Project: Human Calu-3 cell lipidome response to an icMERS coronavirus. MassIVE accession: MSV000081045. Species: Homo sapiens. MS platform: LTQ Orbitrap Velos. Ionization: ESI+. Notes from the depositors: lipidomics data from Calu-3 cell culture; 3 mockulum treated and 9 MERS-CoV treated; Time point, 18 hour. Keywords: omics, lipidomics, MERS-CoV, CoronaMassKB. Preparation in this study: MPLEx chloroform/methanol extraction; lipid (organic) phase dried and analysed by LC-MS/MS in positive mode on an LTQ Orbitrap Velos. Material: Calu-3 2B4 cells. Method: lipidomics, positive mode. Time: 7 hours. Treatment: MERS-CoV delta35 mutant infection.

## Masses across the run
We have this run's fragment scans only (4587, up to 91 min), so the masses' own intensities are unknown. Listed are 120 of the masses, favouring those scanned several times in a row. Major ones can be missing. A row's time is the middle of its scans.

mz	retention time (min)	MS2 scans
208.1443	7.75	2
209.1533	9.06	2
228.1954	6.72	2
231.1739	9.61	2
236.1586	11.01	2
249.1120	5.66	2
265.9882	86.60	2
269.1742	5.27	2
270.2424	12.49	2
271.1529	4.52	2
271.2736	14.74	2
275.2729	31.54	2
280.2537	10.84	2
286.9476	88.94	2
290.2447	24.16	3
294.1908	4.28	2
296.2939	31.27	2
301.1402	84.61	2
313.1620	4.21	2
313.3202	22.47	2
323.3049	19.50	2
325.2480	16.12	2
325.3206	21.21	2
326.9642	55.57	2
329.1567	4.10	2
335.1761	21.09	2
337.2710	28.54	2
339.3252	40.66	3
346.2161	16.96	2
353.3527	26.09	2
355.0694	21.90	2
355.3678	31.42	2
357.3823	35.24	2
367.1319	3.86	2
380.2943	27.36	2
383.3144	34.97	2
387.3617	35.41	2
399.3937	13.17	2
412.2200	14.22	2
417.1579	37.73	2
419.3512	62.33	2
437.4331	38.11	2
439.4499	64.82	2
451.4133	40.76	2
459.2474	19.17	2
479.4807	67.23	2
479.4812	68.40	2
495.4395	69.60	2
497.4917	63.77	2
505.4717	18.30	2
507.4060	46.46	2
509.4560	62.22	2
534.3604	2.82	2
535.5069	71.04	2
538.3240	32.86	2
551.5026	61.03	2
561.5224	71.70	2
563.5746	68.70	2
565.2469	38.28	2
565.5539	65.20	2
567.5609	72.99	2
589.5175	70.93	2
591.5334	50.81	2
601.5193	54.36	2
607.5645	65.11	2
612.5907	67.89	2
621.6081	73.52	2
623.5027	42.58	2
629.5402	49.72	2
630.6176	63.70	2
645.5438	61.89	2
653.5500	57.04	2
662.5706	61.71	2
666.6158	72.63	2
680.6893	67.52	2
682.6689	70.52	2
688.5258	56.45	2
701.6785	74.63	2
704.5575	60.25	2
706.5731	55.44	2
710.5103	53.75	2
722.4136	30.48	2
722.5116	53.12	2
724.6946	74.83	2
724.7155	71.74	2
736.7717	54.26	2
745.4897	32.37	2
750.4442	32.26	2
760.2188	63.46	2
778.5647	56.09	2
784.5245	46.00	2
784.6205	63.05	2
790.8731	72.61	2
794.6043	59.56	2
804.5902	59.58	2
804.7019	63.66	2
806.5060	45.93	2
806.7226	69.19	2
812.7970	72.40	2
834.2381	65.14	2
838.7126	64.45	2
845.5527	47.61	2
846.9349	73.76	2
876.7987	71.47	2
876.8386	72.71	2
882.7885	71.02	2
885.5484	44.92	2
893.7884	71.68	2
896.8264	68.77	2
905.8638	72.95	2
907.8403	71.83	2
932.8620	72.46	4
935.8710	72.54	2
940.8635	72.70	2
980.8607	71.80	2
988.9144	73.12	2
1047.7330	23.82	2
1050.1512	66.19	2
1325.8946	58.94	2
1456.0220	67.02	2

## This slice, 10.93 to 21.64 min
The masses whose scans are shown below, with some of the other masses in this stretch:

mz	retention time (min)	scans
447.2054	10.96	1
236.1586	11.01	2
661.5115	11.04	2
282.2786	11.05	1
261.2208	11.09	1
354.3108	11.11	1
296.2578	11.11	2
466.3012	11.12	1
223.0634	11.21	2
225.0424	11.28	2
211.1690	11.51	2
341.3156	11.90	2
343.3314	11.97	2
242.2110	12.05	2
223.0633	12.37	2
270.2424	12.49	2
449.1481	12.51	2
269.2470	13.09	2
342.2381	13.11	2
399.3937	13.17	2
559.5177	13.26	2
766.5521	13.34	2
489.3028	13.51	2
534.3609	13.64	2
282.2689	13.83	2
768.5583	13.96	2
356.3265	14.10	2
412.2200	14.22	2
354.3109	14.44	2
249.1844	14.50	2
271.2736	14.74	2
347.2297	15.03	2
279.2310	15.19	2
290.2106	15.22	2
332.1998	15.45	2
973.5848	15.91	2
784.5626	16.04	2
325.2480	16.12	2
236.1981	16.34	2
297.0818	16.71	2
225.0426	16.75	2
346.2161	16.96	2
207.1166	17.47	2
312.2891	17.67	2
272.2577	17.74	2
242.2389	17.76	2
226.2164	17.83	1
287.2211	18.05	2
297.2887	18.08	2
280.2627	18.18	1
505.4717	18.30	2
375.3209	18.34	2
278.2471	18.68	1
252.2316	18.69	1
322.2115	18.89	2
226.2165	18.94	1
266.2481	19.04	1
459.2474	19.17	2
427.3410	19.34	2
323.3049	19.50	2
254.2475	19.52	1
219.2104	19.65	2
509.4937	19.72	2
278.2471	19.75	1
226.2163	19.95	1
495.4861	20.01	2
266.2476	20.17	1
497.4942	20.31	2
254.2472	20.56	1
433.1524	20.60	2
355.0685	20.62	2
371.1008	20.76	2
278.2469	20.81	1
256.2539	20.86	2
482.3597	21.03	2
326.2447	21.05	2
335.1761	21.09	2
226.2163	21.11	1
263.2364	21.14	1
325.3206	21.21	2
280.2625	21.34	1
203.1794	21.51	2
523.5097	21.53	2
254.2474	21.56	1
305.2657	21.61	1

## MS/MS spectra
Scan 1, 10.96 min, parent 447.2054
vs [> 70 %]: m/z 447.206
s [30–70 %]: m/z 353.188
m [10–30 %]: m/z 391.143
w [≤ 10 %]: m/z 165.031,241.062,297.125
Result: Precursor loses C4H8 to 391.143. Ranked ion formulas (unconfirmed): C21H37O6P2+, score 0.26. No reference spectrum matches.

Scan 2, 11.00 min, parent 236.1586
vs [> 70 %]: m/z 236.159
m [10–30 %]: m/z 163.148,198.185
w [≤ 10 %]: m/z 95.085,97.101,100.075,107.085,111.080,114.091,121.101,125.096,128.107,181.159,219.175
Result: Fragments with one fitting formula: 163.148 C12H19+, 128.107 C7H14NO+, 114.091 C6H12NO+, 100.075 C5H10NO+. No confident formula. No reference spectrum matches.

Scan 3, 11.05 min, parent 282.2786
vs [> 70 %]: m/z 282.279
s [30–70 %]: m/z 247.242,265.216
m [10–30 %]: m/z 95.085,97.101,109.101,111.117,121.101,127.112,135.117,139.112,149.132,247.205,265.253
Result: Ion formula C18H36NO+; adduct and structure open. Confidence 0.99.
Peak assignments:
- m/z 282.279 C18H36NO+ (precursor)
- m/z 265.253 C18H33O+ loss of NH3
- m/z 247.242 C18H31+ loss of H2O + NH3
- m/z 149.132 C11H17+
- m/z 139.112 C9H15O+ loss of C9H21N
- m/z 135.117 C10H15+
- m/z 127.112 C8H15O+ loss of C10H21N
- m/z 121.101 C9H13+
- m/z 111.117 C8H15+ loss of C10H21NO
- m/z 109.101 C8H13+ loss of C10H23NO
- m/z 97.101 C7H13+ loss of C11H23NO
- m/z 95.085 C7H11+ loss of C11H25NO

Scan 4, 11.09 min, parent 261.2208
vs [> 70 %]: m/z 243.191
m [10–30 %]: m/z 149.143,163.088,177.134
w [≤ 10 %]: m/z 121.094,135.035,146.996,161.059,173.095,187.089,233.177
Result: Ion formula probably C18H29O+. A better scan would help confirm this. Some main peaks are unassigned, so the spectrum may be mixed.

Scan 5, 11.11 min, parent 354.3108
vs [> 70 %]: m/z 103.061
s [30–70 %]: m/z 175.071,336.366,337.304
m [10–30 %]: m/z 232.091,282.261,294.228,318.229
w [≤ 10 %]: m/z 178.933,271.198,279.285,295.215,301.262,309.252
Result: Likely siloxane background ion. A better scan would help confirm this. Confidence 0.93.

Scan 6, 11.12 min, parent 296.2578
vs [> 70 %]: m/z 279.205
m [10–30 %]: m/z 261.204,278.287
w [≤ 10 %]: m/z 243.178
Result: Ion formula probably C18H34NO2+. Another ion of the same compound would help confirm this. Some main peaks are unassigned, so the spectrum may be mixed.

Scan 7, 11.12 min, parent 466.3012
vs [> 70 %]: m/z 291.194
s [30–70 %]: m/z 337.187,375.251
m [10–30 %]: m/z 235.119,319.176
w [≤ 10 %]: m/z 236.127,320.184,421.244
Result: No confident formula. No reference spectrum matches.

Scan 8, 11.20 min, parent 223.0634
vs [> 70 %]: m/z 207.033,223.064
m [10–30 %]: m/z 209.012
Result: Likely siloxane background ion. Confidence 0.95.

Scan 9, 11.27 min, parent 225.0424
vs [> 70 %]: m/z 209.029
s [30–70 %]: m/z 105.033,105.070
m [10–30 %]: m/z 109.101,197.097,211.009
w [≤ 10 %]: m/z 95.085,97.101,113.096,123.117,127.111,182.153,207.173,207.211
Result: Fragments with one fitting formula: 105.070 C8H9+. No confident formula. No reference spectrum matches.

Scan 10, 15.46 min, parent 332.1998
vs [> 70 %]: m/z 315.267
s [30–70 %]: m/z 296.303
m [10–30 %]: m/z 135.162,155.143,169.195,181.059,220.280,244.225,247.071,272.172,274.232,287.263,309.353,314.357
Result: Fragments with one fitting formula: 169.195 C12H25+, 155.143 C10H19O+. No confident formula. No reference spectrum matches.

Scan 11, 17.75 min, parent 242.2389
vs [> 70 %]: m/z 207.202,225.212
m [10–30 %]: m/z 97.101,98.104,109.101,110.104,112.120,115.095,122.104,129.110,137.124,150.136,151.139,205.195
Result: Precursor loses NH3 to 225.212, H2O + NH3 to 207.202. No confident formula. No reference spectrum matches.

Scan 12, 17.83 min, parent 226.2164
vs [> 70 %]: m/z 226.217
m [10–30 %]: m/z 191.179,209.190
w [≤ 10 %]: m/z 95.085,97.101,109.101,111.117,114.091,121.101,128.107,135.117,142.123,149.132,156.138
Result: Ion formula C14H28NO+; adduct and structure open. Confidence 0.92.
Peak assignments:
- m/z 226.217 C14H28NO+ (precursor)
- m/z 209.190 C14H25O+ loss of NH3
- m/z 191.179 C14H23+ loss of H2O + NH3
- m/z 156.138 C9H18NO+ loss of C5H10
- m/z 149.132 C11H17+
- m/z 142.123 C8H16NO+ loss of C6H12
- m/z 128.107 C7H14NO+ loss of C7H14
- m/z 121.101 C9H13+
- m/z 114.091 C6H12NO+ loss of C8H16
- m/z 111.117 C8H15+ loss of C6H13NO
- m/z 109.101 C8H13+ loss of C6H15NO
- m/z 97.101 C7H13+ loss of C7H15NO
- m/z 95.085 C7H11+ loss of C7H17NO

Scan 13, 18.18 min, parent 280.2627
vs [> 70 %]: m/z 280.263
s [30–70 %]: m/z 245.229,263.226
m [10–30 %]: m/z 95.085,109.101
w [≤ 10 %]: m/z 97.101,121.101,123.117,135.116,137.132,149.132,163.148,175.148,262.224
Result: Ion formula C18H34NO+; adduct and structure open.

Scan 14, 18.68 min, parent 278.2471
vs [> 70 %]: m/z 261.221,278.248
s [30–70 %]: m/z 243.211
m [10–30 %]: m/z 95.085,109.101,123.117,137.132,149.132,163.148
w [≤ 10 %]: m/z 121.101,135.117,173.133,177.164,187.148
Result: Ion formula C18H32NO+; adduct and structure open. Confidence 0.98.
Peak assignments:
- m/z 278.248 C18H32NO+ (precursor)
- m/z 261.221 C18H29O+ loss of NH3
- m/z 243.211 C18H27+ loss of H2O + NH3
- m/z 177.164 C13H21+ loss of C5H11NO
- m/z 163.148 C12H19+ loss of C6H13NO
- m/z 149.132 C11H17+ loss of C7H15NO
- m/z 137.132 C10H17+ loss of C8H15NO
- m/z 135.117 C10H15+ loss of C8H17NO
- m/z 123.117 C9H15+ loss of C9H17NO
- m/z 121.101 C9H13+ loss of C9H19NO
- m/z 109.101 C8H13+ loss of C10H19NO
- m/z 95.085 C7H11+ loss of C11H21NO

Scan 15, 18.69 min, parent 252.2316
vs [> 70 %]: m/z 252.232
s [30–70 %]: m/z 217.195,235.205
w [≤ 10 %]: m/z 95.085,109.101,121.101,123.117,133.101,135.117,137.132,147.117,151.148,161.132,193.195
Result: Ion formula C16H30NO+; adduct and structure open. Confidence 0.98.
Peak assignments:
- m/z 252.232 C16H30NO+ (precursor)
- m/z 235.205 C16H27O+ loss of NH3
- m/z 217.195 C16H25+ loss of H2O + NH3
- m/z 193.195 C14H25+ loss of C2H5NO
- m/z 151.148 C11H19+ loss of C5H11NO
- m/z 137.132 C10H17+ loss of C6H13NO
- m/z 135.117 C10H15+ loss of C6H15NO
- m/z 133.101 C10H13+
- m/z 123.117 C9H15+ loss of C7H15NO
- m/z 121.101 C9H13+ loss of C7H17NO
- m/z 109.101 C8H13+ loss of C8H17NO
- m/z 95.085 C7H11+ loss of C9H19NO

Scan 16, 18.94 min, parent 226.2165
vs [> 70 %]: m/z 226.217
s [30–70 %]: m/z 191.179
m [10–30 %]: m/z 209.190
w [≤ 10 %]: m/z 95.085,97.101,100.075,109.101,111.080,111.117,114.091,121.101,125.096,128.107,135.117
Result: Ion formula C14H28NO+; adduct and structure open. Confidence 0.92.
Peak assignments:
- m/z 226.217 C14H28NO+ (precursor)
- m/z 209.190 C14H25O+ loss of NH3
- m/z 191.179 C14H23+ loss of H2O + NH3
- m/z 128.107 C7H14NO+ loss of C7H14
- m/z 125.096 C8H13O+ loss of C6H15N
- m/z 121.101 C9H13+
- m/z 114.091 C6H12NO+ loss of C8H16
- m/z 111.117 C8H15+ loss of C6H13NO
- m/z 111.080 C7H11O+ loss of C7H17N
- m/z 109.101 C8H13+ loss of C6H15NO
- m/z 100.075 C5H10NO+ loss of C9H18
- m/z 97.101 C7H13+ loss of C7H15NO
- m/z 95.085 C7H11+ loss of C7H17NO

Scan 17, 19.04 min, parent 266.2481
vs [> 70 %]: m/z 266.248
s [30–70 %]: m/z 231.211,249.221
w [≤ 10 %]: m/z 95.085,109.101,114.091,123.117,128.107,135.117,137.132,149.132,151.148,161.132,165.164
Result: Ion formula C17H32NO+; adduct and structure open. Confidence 0.96.
Peak assignments:
- m/z 266.248 C17H32NO+ (precursor)
- m/z 249.221 C17H29O+ loss of NH3
- m/z 231.211 C17H27+ loss of H2O + NH3
- m/z 165.164 C12H21+ loss of C5H11NO
- m/z 151.148 C11H19+ loss of C6H13NO
- m/z 149.132 C11H17+ loss of C6H15NO
- m/z 137.132 C10H17+ loss of C7H15NO
- m/z 135.117 C10H15+ loss of C7H17NO
- m/z 128.107 C7H14NO+ loss of C10H18
- m/z 123.117 C9H15+ loss of C8H17NO
- m/z 114.091 C6H12NO+ loss of C11H20
- m/z 109.101 C8H13+ loss of C9H19NO
- m/z 95.085 C7H11+ loss of C10H21NO

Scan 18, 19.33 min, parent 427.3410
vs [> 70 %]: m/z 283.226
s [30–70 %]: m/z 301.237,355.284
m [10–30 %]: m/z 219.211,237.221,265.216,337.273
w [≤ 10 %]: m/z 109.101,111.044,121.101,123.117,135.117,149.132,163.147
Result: Likely formula C25H46O5 ([M+H]+, ion C25H47O5+). Confidence 0.75.
Peak assignments:
- m/z 355.284 C21H39O4+ loss of C4H8O
- m/z 337.273 C21H37O3+ loss of C4H10O2
- m/z 301.237 C17H33O4+ loss of C8H14O
- m/z 283.226 C17H31O3+ loss of C8H16O2
- m/z 265.216 C17H29O2+ loss of C8H18O3
- m/z 237.221 C16H29O+ loss of C9H18O4
- m/z 219.211 C16H27+
- m/z 163.147 C12H19+
- m/z 149.132 C11H17+
- m/z 135.117 C10H15+
- m/z 123.117 C9H15+
- m/z 121.101 C9H13+
- m/z 111.044 C6H7O2+
- m/z 109.101 C8H13+

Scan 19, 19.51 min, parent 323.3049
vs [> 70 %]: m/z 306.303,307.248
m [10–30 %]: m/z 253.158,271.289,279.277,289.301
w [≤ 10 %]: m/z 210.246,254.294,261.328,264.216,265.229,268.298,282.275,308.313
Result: Ion formula probably C20H39N2O+. A better scan would help confirm this. Some main peaks are unassigned, so the spectrum may be mixed.

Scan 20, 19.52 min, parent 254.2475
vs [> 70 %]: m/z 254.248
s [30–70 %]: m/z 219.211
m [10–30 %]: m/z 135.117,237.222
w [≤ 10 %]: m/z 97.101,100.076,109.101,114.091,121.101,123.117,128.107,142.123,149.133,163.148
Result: Likely formula C16H31NO ([M+H]+, ion C16H32NO+). Confidence 0.91.
Peak assignments:
- m/z 254.248 C16H32NO+ (precursor)
- m/z 237.222 C16H29O+ loss of NH3
- m/z 219.211 C16H27+ loss of H2O + NH3
- m/z 142.123 C8H16NO+ loss of C8H16
- m/z 135.117 C10H15+
- m/z 128.107 C7H14NO+ loss of C9H18
- m/z 123.117 C9H15+ loss of C7H17NO
- m/z 121.101 C9H13+
- m/z 114.091 C6H12NO+ loss of C10H20
- m/z 109.101 C8H13+ loss of C8H19NO
- m/z 100.076 C5H10NO+ loss of C11H22
- m/z 97.101 C7H13+ loss of C9H19NO

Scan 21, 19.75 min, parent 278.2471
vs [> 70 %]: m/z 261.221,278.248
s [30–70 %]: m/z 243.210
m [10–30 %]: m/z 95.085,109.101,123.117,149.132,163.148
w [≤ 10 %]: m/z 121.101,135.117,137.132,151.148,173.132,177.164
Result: Ion formula C18H32NO+; adduct and structure open. Confidence 0.98.
Peak assignments:
- m/z 278.248 C18H32NO+ (precursor)
- m/z 261.221 C18H29O+ loss of NH3
- m/z 243.210 C18H27+ loss of H2O + NH3
- m/z 177.164 C13H21+ loss of C5H11NO
- m/z 163.148 C12H19+ loss of C6H13NO
- m/z 151.148 C11H19+ loss of C7H13NO
- m/z 149.132 C11H17+ loss of C7H15NO
- m/z 137.132 C10H17+ loss of C8H15NO
- m/z 135.117 C10H15+ loss of C8H17NO
- m/z 123.117 C9H15+ loss of C9H17NO
- m/z 121.101 C9H13+ loss of C9H19NO
- m/z 109.101 C8H13+ loss of C10H19NO
- m/z 95.085 C7H11+ loss of C11H21NO

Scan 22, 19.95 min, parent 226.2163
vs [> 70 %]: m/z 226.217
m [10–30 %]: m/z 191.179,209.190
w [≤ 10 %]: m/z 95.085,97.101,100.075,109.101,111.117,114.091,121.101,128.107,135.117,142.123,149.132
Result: Ion formula C14H28NO+; adduct and structure open. Confidence 0.92. Class: Fatty Acyls.
Peak assignments:
- m/z 226.217 C14H28NO+ (precursor)
- m/z 209.190 C14H25O+ loss of NH3
- m/z 191.179 C14H23+ loss of H2O + NH3
- m/z 149.132 C11H17+
- m/z 142.123 C8H16NO+ loss of C6H12
- m/z 128.107 C7H14NO+ loss of C7H14
- m/z 121.101 C9H13+
- m/z 114.091 C6H12NO+ loss of C8H16
- m/z 111.117 C8H15+ loss of C6H13NO
- m/z 109.101 C8H13+ loss of C6H15NO
- m/z 100.075 C5H10NO+ loss of C9H18
- m/z 97.101 C7H13+ loss of C7H15NO
- m/z 95.085 C7H11+ loss of C7H17NO

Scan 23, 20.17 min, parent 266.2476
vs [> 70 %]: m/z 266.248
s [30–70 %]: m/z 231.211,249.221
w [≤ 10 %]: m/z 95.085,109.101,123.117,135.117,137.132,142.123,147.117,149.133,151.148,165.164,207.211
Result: Ion formula C17H32NO+; adduct and structure open. Confidence 0.96.
Peak assignments:
- m/z 266.248 C17H32NO+ (precursor)
- m/z 249.221 C17H29O+ loss of NH3
- m/z 231.211 C17H27+ loss of H2O + NH3
- m/z 207.211 C15H27+ loss of C2H5NO
- m/z 165.164 C12H21+ loss of C5H11NO
- m/z 151.148 C11H19+ loss of C6H13NO
- m/z 149.133 C11H17+ loss of C6H15NO
- m/z 142.123 C8H16NO+ loss of C9H16
- m/z 137.132 C10H17+ loss of C7H15NO
- m/z 135.117 C10H15+ loss of C7H17NO
- m/z 123.117 C9H15+ loss of C8H17NO
- m/z 109.101 C8H13+ loss of C9H19NO
- m/z 95.085 C7H11+ loss of C10H21NO

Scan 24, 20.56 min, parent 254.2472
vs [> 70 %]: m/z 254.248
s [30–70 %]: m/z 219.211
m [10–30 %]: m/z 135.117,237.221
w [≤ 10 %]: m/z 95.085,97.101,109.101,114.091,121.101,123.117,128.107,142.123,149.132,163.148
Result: Likely formula C16H31NO ([M+H]+, ion C16H32NO+). Confidence 0.91.
Peak assignments:
- m/z 254.248 C16H32NO+ (precursor)
- m/z 237.221 C16H29O+ loss of NH3
- m/z 219.211 C16H27+ loss of H2O + NH3
- m/z 142.123 C8H16NO+ loss of C8H16
- m/z 135.117 C10H15+
- m/z 128.107 C7H14NO+ loss of C9H18
- m/z 123.117 C9H15+ loss of C7H17NO
- m/z 121.101 C9H13+
- m/z 114.091 C6H12NO+ loss of C10H20
- m/z 109.101 C8H13+ loss of C8H19NO
- m/z 97.101 C7H13+ loss of C9H19NO
- m/z 95.085 C7H11+ loss of C9H21NO

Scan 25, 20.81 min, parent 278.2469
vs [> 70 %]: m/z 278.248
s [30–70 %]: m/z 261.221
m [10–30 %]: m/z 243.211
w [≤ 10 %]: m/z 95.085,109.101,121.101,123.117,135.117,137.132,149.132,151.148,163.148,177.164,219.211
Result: Ion formula C18H32NO+; adduct and structure open. Confidence 0.99.
Peak assignments:
- m/z 278.248 C18H32NO+ (precursor)
- m/z 261.221 C18H29O+ loss of NH3
- m/z 243.211 C18H27+ loss of H2O + NH3
- m/z 219.211 C16H27+ loss of C2H5NO
- m/z 177.164 C13H21+ loss of C5H11NO
- m/z 163.148 C12H19+ loss of C6H13NO
- m/z 151.148 C11H19+ loss of C7H13NO
- m/z 149.132 C11H17+ loss of C7H15NO
- m/z 137.132 C10H17+ loss of C8H15NO
- m/z 135.117 C10H15+ loss of C8H17NO
- m/z 123.117 C9H15+ loss of C9H17NO
- m/z 121.101 C9H13+ loss of C9H19NO
- m/z 109.101 C8H13+ loss of C10H19NO
- m/z 95.085 C7H11+ loss of C11H21NO

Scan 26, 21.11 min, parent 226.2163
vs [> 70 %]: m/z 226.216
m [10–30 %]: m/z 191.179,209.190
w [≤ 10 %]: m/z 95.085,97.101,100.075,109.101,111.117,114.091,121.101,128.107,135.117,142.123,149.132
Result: Ion formula C14H28NO+; adduct and structure open. Confidence 0.92.
Peak assignments:
- m/z 226.216 C14H28NO+ (precursor)
- m/z 209.190 C14H25O+ loss of NH3
- m/z 191.179 C14H23+ loss of H2O + NH3
- m/z 149.132 C11H17+
- m/z 142.123 C8H16NO+ loss of C6H12
- m/z 128.107 C7H14NO+ loss of C7H14
- m/z 121.101 C9H13+
- m/z 114.091 C6H12NO+ loss of C8H16
- m/z 111.117 C8H15+ loss of C6H13NO
- m/z 109.101 C8H13+ loss of C6H15NO
- m/z 100.075 C5H10NO+ loss of C9H18
- m/z 97.101 C7H13+ loss of C7H15NO
- m/z 95.085 C7H11+ loss of C7H17NO

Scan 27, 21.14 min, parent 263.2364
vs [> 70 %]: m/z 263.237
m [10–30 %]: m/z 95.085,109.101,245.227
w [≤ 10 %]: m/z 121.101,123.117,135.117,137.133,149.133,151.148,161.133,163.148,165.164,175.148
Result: Ion formula C18H31O+; adduct and structure open. Confidence 1.00.
Peak assignments:
- m/z 263.237 C18H31O+ (precursor)
- m/z 245.227 C18H29+ loss of H2O
- m/z 175.148 C13H19+ loss of C5H12O
- m/z 165.164 C12H21+ loss of C6H10O
- m/z 163.148 C12H19+ loss of C6H12O
- m/z 161.133 C12H17+ loss of C6H14O
- m/z 151.148 C11H19+ loss of C7H12O
- m/z 149.133 C11H17+ loss of C7H14O
- m/z 137.133 C10H17+ loss of C8H14O
- m/z 135.117 C10H15+ loss of C8H16O
- m/z 123.117 C9H15+ loss of C9H16O
- m/z 121.101 C9H13+ loss of C9H18O
- m/z 109.101 C8H13+ loss of C10H18O
- m/z 95.085 C7H11+ loss of C11H20O

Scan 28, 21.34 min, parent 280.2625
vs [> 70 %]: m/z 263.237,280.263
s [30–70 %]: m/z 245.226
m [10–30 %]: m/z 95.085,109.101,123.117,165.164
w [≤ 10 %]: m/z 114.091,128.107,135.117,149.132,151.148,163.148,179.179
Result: Ion formula C18H34NO+; adduct and structure open. Confidence 1.00.
Peak assignments:
- m/z 280.263 C18H34NO+ (precursor)
- m/z 263.237 C18H31O+ loss of NH3
- m/z 245.226 C18H29+ loss of H2O + NH3
- m/z 179.179 C13H23+ loss of C5H11NO
- m/z 165.164 C12H21+ loss of C6H13NO
- m/z 163.148 C12H19+ loss of C6H15NO
- m/z 151.148 C11H19+ loss of C7H15NO
- m/z 149.132 C11H17+ loss of C7H17NO
- m/z 135.117 C10H15+ loss of C8H19NO
- m/z 128.107 C7H14NO+ loss of C11H20
- m/z 123.117 C9H15+ loss of C9H19NO
- m/z 114.091 C6H12NO+ loss of C12H22
- m/z 109.101 C8H13+ loss of C10H21NO
- m/z 95.085 C7H11+ loss of C11H23NO

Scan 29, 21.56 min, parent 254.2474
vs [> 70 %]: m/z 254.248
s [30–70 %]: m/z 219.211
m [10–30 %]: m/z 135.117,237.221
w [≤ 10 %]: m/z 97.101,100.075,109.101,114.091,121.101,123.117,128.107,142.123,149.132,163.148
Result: Likely formula C16H31NO ([M+H]+, ion C16H32NO+). Confidence 0.91.
Peak assignments:
- m/z 254.248 C16H32NO+ (precursor)
- m/z 237.221 C16H29O+ loss of NH3
- m/z 219.211 C16H27+ loss of H2O + NH3
- m/z 142.123 C8H16NO+ loss of C8H16
- m/z 135.117 C10H15+
- m/z 128.107 C7H14NO+ loss of C9H18
- m/z 123.117 C9H15+ loss of C7H17NO
- m/z 121.101 C9H13+
- m/z 114.091 C6H12NO+ loss of C10H20
- m/z 109.101 C8H13+ loss of C8H19NO
- m/z 100.075 C5H10NO+ loss of C11H22
- m/z 97.101 C7H13+ loss of C9H19NO

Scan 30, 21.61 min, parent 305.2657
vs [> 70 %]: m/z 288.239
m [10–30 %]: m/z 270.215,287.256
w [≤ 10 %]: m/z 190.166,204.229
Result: Precursor loses NH3 to 288.239, H2O to 287.256. No confident formula. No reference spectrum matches.

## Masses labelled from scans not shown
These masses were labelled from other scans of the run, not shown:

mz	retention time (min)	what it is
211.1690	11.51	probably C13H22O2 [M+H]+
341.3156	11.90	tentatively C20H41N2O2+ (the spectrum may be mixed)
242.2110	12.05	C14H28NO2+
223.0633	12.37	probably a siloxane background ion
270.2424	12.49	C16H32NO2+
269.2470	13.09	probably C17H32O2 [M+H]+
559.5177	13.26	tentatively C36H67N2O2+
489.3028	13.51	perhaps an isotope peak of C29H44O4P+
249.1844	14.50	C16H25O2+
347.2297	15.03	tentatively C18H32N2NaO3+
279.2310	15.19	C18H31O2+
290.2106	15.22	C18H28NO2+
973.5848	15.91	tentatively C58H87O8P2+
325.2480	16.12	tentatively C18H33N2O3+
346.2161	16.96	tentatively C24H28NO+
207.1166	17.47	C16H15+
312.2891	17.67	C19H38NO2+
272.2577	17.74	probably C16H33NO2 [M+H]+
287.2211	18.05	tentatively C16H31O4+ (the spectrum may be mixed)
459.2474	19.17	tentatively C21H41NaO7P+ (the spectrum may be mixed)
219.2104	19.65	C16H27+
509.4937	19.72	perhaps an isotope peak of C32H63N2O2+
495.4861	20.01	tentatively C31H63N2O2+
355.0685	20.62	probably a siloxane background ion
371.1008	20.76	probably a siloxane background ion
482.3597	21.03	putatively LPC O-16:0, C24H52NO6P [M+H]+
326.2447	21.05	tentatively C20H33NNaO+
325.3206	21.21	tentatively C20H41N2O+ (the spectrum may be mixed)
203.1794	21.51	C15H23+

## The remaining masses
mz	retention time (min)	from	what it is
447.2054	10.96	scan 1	unknown
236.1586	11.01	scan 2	unknown
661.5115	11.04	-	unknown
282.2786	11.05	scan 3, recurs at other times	C18H36NO+ (perhaps background, or a peak's tail)
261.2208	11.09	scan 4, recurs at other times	tentatively C18H29O+ (the spectrum may be mixed) (perhaps background, or a peak's tail)
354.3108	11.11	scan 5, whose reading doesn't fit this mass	unknown
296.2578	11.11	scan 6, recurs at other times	tentatively C18H34NO2+ (the spectrum may be mixed) (perhaps background, or a peak's tail)
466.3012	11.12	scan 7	unknown
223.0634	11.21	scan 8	probably a siloxane background ion
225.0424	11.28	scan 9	unknown
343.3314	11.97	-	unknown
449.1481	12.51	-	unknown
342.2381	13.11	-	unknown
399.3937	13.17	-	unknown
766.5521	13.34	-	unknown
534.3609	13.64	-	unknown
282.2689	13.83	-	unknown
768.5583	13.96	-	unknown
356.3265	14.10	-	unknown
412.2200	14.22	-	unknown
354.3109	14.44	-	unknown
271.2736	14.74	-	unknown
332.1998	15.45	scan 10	unknown
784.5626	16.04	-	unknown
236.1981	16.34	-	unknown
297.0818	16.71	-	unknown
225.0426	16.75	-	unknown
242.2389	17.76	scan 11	unknown
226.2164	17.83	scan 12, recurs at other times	C14H28NO+ (perhaps background, or a peak's tail)
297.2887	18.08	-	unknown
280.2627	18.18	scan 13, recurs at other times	probably C18H34NO+ (perhaps background, or a peak's tail)
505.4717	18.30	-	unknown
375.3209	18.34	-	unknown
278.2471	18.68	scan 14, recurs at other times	C18H32NO+ (perhaps background, or a peak's tail)
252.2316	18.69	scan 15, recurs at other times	C16H30NO+ (perhaps background, or a peak's tail)
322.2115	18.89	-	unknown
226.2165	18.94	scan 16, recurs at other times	C14H28NO+ (perhaps background, or a peak's tail)
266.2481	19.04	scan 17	C17H32NO+
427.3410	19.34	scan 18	probably C25H46O5 [M+H]+
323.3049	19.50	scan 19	tentatively C20H39N2O+ (the spectrum may be mixed)
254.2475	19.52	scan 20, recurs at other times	probably C16H31NO [M+H]+ (perhaps background, or a peak's tail)
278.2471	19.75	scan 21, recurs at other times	C18H32NO+ (perhaps background, or a peak's tail)
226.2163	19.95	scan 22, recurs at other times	C14H28NO+ (perhaps background, or a peak's tail)
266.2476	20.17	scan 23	C17H32NO+
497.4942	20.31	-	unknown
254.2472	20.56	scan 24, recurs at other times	probably C16H31NO [M+H]+ (perhaps background, or a peak's tail)
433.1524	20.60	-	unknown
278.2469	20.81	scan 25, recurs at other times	C18H32NO+ (perhaps background, or a peak's tail)
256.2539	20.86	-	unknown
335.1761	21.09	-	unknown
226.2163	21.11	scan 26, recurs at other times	C14H28NO+ (perhaps background, or a peak's tail)
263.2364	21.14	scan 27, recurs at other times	C18H31O+ (perhaps background, or a peak's tail)
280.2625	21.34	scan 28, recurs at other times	C18H34NO+ (perhaps background, or a peak's tail)
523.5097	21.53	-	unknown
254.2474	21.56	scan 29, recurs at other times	probably C16H31NO [M+H]+ (perhaps background, or a peak's tail)
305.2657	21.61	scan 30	unknown